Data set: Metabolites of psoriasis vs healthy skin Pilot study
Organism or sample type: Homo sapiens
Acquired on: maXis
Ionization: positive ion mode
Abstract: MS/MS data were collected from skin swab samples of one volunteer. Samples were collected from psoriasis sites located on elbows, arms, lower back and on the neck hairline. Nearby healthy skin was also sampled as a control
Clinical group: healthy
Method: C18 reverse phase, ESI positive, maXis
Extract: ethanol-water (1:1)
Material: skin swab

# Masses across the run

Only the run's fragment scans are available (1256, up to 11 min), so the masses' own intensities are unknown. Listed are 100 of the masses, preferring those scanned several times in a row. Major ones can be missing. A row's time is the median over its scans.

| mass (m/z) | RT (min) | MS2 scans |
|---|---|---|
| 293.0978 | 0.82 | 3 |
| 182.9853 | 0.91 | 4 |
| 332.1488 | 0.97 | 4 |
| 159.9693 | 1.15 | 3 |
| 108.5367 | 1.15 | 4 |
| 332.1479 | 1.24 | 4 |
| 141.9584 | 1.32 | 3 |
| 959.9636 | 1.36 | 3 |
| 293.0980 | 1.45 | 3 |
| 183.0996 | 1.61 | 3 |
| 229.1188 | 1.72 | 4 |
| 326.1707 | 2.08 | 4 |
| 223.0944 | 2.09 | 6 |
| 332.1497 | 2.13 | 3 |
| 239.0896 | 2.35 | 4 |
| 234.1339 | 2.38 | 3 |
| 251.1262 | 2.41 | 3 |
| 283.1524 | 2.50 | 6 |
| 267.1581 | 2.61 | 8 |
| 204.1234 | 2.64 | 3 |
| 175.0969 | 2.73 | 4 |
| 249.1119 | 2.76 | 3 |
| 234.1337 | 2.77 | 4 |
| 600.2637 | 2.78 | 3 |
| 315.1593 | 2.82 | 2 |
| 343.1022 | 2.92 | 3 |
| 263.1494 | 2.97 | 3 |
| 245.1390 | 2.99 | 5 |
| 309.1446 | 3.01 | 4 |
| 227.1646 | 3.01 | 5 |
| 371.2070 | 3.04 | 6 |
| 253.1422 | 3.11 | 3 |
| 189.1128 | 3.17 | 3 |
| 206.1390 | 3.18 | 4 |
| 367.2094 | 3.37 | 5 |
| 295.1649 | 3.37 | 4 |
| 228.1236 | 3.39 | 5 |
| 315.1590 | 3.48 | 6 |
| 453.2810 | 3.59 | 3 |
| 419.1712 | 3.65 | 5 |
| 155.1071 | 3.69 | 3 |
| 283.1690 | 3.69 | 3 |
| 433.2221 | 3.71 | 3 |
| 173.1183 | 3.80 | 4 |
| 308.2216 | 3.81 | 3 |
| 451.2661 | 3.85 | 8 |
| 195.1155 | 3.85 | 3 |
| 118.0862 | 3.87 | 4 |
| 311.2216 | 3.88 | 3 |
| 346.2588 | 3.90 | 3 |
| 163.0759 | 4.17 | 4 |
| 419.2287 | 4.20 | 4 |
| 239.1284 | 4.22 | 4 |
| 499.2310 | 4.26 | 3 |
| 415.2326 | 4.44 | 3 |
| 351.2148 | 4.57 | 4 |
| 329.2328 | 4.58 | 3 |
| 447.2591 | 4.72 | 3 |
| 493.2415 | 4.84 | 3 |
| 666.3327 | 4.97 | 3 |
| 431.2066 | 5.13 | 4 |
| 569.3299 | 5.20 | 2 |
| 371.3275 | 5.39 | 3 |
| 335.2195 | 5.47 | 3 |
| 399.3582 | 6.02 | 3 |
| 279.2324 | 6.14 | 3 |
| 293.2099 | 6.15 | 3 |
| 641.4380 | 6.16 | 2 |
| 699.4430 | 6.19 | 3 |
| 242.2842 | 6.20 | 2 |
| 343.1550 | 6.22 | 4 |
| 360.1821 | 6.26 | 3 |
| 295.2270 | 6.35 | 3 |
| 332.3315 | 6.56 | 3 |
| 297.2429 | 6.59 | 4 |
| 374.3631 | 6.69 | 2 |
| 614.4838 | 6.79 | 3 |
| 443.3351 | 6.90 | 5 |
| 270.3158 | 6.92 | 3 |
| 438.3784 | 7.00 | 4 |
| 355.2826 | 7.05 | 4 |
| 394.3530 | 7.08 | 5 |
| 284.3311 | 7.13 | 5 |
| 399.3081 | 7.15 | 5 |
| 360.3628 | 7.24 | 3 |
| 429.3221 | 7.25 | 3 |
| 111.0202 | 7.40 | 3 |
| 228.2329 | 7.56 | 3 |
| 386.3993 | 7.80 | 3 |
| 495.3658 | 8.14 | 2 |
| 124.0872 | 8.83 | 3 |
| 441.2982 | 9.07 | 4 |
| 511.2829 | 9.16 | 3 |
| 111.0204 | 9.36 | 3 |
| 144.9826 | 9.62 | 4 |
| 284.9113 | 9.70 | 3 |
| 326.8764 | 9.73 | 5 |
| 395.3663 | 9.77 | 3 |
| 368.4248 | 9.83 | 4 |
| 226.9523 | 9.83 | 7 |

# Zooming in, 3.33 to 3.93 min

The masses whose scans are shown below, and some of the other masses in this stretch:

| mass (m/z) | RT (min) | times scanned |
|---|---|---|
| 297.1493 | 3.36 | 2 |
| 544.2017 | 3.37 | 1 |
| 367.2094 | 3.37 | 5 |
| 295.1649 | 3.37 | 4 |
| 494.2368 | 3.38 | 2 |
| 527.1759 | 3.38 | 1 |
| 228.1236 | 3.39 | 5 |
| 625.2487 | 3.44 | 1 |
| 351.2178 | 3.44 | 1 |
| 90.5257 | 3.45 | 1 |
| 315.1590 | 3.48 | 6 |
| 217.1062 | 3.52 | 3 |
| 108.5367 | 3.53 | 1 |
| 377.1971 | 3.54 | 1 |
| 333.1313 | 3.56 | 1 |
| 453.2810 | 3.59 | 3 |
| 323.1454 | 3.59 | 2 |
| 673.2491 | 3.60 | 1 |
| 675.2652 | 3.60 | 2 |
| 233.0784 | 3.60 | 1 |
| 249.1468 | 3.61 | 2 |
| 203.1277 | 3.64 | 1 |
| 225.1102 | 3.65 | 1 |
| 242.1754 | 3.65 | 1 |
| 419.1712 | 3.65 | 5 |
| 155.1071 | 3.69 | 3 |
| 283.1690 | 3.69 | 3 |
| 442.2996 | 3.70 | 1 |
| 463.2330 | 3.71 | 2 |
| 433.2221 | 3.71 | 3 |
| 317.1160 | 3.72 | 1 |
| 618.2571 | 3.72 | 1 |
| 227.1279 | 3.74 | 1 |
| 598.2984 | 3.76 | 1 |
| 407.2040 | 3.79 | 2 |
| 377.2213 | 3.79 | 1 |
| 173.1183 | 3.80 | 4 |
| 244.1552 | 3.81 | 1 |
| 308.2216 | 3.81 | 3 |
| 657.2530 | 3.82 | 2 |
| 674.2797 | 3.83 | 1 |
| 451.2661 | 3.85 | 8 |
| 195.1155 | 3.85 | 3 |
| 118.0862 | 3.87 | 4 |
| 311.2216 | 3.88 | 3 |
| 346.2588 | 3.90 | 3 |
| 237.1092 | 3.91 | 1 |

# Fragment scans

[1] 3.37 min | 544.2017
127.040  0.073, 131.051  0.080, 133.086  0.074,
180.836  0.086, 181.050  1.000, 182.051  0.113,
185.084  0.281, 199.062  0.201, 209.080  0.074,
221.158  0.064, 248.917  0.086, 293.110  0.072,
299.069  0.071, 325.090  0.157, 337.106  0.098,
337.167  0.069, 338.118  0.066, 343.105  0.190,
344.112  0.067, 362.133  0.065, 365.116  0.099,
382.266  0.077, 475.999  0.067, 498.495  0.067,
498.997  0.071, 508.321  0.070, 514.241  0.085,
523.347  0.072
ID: Best ion formula, uncertain: C24H34NO13+. Estimated probability 0.57.
Peaks:
299.069: C20H11O3+
199.062: C12H9NO2+•
185.084: C12H11NO+•
181.050: C9H9O4+
133.086: C6H13O3+

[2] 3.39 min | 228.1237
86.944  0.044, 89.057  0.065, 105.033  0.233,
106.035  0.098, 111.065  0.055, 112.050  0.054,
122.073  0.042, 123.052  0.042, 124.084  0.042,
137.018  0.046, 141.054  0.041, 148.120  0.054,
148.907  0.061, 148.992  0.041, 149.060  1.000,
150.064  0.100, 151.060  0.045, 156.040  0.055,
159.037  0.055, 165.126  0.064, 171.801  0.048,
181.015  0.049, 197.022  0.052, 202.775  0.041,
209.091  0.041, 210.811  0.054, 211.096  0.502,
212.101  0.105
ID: Likely 2-(2-Hydroxyethoxy)ethyl benzoate, O=C(OCCOCCO)c1ccccc1 (C11H14O4, [M+NH4]+). Estimated probability 0.78. Likely class: Benzene and substituted derivatives. This scan alone may not settle the call.
Chance of each structure for C11H14O4 [M+NH4]+:
0.78 2-(2-Hydroxyethoxy)ethyl benzoate, O=C(OCCOCCO)c1ccccc1
0.22 other
Peaks:
211.096: C11H15O4+ (loss of NH3)
149.060: C9H9O2+
141.054: C7H9O3+ (loss of C4H9NO)
105.033: C7H5O+ benzoyl

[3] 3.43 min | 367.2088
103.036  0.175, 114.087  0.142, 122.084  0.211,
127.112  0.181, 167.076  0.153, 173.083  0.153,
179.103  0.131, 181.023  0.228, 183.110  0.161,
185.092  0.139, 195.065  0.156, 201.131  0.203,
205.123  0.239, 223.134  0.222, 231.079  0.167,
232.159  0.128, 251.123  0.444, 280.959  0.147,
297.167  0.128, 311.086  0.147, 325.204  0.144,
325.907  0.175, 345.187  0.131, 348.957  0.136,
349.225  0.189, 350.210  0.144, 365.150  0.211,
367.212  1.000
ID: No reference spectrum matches. No confident formula. By mass alone: 127.112 C8H15O+.

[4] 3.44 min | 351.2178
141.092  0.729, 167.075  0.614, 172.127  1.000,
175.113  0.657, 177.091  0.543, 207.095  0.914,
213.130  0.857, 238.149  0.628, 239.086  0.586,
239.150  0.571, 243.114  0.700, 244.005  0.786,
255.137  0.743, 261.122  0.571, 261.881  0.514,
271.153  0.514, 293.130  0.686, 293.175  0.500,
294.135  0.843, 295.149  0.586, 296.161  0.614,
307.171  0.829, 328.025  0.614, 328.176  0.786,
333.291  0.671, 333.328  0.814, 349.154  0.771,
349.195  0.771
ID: Best ion formula, uncertain: C20H31O5+. This scan alone may not settle the call. Much of the strong signal is not assigned to this ion.

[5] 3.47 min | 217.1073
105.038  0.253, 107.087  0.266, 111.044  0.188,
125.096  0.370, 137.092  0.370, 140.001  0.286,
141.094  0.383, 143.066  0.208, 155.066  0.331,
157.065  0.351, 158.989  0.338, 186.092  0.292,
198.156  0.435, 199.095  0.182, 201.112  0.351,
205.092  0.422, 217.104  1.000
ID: Best ion formula, uncertain: C9H14N4NaO+. This scan alone may not settle the call. Much of the strong signal is not assigned to this ion.

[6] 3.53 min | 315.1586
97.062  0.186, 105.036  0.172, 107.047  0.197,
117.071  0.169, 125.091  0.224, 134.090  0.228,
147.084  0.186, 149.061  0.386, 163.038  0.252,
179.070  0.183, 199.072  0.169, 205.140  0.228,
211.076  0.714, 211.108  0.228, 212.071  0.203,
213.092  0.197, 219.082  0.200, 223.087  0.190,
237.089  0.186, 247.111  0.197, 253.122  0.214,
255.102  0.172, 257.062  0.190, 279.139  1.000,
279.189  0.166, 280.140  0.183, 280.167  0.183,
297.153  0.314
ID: Best ion formula, uncertain: C19H23O4+.

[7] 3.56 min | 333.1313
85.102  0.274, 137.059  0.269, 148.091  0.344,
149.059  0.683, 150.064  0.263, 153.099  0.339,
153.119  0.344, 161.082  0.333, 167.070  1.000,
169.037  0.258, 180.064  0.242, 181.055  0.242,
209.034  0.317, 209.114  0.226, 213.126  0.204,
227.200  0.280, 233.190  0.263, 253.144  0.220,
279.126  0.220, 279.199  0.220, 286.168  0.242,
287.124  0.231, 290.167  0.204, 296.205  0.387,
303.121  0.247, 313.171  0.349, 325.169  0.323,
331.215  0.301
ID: Best ion formula, uncertain: C16H22NaO6+.

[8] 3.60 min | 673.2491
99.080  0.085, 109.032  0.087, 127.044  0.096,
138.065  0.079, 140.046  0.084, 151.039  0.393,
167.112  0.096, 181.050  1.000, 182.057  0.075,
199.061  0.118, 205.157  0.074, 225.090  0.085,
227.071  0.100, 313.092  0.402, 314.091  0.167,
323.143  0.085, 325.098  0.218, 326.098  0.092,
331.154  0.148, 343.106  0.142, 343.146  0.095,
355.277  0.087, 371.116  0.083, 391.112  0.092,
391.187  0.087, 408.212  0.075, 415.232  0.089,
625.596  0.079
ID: Best ion formula, uncertain: C32H42NaO14+. This scan alone may not settle the call. Estimated probability 0.84.
Peaks:
415.232: C21H35O8+
391.187: C23H28NaO4+
371.116: C11H24NaO12+
331.154: C19H23O5+
323.143: C24H19O+
314.091: C19H15NaO3+•
313.092: C14H17O8+
205.157: C12H22NaO+
181.050: C9H9O4+
151.039: C8H7O3+
99.080: C6H11O+

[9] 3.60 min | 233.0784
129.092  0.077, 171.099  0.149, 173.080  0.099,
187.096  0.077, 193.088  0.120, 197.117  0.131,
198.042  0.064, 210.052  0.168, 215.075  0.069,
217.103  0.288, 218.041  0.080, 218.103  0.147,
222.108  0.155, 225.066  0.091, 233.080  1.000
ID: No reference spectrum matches. No confident formula. Losses from the precursor: H2O + NH3 to 198.042. By mass alone: 129.092 C7H13O2+.

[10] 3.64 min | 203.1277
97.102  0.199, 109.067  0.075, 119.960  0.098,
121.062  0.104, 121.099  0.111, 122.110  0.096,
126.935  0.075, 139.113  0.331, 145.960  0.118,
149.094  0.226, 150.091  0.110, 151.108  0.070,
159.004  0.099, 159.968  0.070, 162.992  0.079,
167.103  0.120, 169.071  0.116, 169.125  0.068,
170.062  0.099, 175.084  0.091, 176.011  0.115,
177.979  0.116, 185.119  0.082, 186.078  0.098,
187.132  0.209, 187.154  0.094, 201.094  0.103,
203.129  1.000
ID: Best ion formula, uncertain: C10H19O4+.

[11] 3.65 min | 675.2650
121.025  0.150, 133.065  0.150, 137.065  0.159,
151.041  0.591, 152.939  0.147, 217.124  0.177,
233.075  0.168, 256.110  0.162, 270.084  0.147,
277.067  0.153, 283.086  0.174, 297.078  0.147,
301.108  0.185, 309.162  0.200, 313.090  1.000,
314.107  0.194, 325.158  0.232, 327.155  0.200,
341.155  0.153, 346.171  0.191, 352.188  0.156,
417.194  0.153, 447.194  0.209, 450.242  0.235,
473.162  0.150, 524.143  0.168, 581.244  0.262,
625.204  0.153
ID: Ion formula C34H43O14+; adduct and structure open. This scan alone may not settle the call.

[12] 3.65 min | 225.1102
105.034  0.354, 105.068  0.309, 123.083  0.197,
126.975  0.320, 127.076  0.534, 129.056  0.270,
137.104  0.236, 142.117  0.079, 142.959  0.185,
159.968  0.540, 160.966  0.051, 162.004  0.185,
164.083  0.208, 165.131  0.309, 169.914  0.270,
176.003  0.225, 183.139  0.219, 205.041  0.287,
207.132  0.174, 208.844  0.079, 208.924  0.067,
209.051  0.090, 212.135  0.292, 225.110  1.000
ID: Best ion formula, uncertain: C10H18NaO4+. This scan alone may not settle the call. Much of the strong signal is not assigned to this ion.

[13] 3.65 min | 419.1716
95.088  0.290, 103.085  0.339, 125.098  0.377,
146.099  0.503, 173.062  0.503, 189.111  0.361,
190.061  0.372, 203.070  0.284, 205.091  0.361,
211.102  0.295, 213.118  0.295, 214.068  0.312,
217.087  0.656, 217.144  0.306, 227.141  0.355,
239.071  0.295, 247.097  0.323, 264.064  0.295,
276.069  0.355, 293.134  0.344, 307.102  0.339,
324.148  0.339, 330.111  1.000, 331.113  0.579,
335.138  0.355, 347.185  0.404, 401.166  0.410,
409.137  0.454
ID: Best ion formula, uncertain: C22H27O8+. This scan alone may not settle the call. Much of the strong signal is not assigned to this ion.

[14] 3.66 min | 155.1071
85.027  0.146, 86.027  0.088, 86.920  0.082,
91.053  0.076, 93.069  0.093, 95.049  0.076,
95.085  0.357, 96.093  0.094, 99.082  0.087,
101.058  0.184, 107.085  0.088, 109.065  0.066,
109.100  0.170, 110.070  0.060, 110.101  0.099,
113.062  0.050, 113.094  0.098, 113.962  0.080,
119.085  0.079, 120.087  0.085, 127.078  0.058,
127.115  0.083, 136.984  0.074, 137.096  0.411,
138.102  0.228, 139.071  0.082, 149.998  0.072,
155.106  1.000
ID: Ion formula C9H15O2+; adduct and structure open.

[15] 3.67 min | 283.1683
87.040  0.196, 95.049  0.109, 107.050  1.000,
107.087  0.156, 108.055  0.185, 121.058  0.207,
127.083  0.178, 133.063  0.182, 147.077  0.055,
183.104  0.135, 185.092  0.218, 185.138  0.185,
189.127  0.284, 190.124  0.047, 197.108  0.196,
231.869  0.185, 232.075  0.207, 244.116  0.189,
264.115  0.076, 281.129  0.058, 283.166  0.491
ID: Best ion formula, uncertain: C19H23O2+. This scan alone may not settle the call. Much of the strong signal is not assigned to this ion.

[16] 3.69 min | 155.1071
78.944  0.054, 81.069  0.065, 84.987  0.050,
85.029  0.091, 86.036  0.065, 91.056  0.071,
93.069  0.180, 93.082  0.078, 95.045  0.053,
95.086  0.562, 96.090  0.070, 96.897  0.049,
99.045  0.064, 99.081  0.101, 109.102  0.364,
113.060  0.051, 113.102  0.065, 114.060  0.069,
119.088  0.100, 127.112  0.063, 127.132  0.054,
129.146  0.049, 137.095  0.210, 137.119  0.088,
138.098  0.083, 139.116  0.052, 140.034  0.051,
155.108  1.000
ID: Ion C9H15O2+, likely [M+H]+ of C9H14O2; structure open. Estimated probability 0.92. Likely class: Lactones. This scan alone may not settle the call.
Chance of each structure for C9H14O2 [M+H]+:
0.30 Octahydrocoumarin, trans-(-)-, O=C1CCC2CCCCC2O1
0.16 5-pent-1-enyloxolan-2-one, CCCC=CC1CCC(=O)O1
0.04 5-(3-methylbut-1-enyl)oxolan-2-one, CC(C)C=CC1CCC(=O)O1
0.03 5-(2,2-dimethylcyclopropyl)oxolan-2-one, CC1(C)CC1C1CCC(=O)O1
0.47 other
Peaks:
155.108: precursor
137.095: C9H13O+ (loss of H2O)
127.112: C8H15O+ (loss of CO)
113.060: C6H9O2+ (loss of C3H6)
99.081: C6H11O+ (loss of C3H4O)
99.045: C5H7O2+ (loss of C4H8)
95.086: C7H11+ (loss of C2H4O2)
93.069: C7H9+ (loss of C2H6O2)
85.029: C4H5O2+ (loss of C5H10)

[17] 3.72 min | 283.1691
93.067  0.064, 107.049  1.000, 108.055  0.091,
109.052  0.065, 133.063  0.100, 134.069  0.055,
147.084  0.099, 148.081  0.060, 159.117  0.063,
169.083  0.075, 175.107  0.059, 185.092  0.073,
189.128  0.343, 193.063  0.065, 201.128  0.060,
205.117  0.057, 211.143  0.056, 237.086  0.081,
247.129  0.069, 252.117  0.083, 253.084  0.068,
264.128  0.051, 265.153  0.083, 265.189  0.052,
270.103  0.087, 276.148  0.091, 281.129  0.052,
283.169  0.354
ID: Ion C19H23O2+, likely [M+H]+ of C19H22O2; structure open. Estimated probability 0.81.
Peaks:
283.169: precursor
201.128: C14H17O+ (loss of C5H6O)
189.128: C13H17O+ (loss of C6H6O)
159.117: C12H15+ (loss of C7H8O2)
107.049: C7H7O+ (loss of C12H16O)

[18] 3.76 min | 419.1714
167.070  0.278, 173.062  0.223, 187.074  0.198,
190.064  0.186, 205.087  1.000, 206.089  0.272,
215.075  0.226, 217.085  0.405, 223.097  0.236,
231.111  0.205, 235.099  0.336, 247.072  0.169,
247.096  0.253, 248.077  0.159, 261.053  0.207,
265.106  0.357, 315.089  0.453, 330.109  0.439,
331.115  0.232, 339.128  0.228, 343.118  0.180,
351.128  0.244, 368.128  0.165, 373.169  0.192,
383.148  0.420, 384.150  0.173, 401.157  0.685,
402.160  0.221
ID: Tentatively syringaresinol, COc1cc(C2OCC3C(c4cc(OC)c(O)c(OC)c4)OCC23)cc(OC)c1O (C22H26O8, [M+H]+).

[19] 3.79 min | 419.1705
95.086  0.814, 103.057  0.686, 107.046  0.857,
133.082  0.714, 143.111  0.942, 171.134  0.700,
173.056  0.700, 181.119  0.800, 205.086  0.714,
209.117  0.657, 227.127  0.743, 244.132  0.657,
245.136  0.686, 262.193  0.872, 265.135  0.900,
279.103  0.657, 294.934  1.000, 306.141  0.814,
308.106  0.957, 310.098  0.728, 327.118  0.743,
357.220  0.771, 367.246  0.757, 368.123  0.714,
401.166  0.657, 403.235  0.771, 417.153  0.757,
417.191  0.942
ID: Best ion formula, uncertain: C22H27O8+. Much of the strong signal is not assigned to this ion.

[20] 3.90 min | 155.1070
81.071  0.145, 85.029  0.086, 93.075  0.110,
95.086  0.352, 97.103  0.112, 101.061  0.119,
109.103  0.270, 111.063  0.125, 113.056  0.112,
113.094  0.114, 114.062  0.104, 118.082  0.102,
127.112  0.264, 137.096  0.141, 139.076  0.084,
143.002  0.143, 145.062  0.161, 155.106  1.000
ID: Ion formula C9H15O2+; adduct and structure open.

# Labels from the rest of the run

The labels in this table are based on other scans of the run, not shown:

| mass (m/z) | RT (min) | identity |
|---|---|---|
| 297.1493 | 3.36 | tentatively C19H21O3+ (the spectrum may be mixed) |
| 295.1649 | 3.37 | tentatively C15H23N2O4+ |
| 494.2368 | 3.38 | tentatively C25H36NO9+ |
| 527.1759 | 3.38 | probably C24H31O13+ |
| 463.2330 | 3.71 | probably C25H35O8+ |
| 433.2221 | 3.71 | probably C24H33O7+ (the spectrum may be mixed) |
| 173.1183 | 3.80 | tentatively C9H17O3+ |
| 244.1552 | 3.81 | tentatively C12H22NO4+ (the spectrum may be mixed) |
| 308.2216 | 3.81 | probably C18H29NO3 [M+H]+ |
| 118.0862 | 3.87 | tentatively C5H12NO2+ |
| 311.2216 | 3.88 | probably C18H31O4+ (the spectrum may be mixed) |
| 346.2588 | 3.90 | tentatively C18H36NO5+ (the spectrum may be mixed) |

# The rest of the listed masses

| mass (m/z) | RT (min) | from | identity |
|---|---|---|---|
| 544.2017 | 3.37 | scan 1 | tentatively C24H34NO13+ |
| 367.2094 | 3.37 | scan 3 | not assigned |
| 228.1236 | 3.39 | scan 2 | likely 2-(2-Hydroxyethoxy)ethyl benzoate, C11H14O4 [M+NH4]+, usually a lab contaminant |
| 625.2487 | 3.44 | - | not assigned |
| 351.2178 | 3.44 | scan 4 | tentatively C20H31O5+ (the spectrum may be mixed) |
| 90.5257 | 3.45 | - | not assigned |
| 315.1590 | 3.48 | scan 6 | tentatively C19H23O4+ |
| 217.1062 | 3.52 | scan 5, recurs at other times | tentatively C9H14N4NaO+ (the spectrum may be mixed) (perhaps background, or a peak's tail) |
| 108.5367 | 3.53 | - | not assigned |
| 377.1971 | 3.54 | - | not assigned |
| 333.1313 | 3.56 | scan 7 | tentatively C16H22NaO6+ |
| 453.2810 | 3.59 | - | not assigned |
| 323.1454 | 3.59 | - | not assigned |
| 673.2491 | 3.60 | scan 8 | tentatively C32H42NaO14+ |
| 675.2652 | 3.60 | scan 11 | probably C34H43O14+ |
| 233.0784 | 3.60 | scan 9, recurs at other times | not assigned (perhaps background, or a peak's tail) |
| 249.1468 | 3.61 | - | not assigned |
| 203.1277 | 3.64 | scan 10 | tentatively C10H19O4+ |
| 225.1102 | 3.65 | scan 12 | tentatively C10H18NaO4+ (the spectrum may be mixed) |
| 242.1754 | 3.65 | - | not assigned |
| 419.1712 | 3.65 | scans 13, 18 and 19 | tentatively syringaresinol, C22H26O8 [M+H]+ |
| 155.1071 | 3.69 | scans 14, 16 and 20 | probably C9H14O2 [M+H]+ |
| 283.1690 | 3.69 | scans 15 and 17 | probably C19H22O2 [M+H]+ |
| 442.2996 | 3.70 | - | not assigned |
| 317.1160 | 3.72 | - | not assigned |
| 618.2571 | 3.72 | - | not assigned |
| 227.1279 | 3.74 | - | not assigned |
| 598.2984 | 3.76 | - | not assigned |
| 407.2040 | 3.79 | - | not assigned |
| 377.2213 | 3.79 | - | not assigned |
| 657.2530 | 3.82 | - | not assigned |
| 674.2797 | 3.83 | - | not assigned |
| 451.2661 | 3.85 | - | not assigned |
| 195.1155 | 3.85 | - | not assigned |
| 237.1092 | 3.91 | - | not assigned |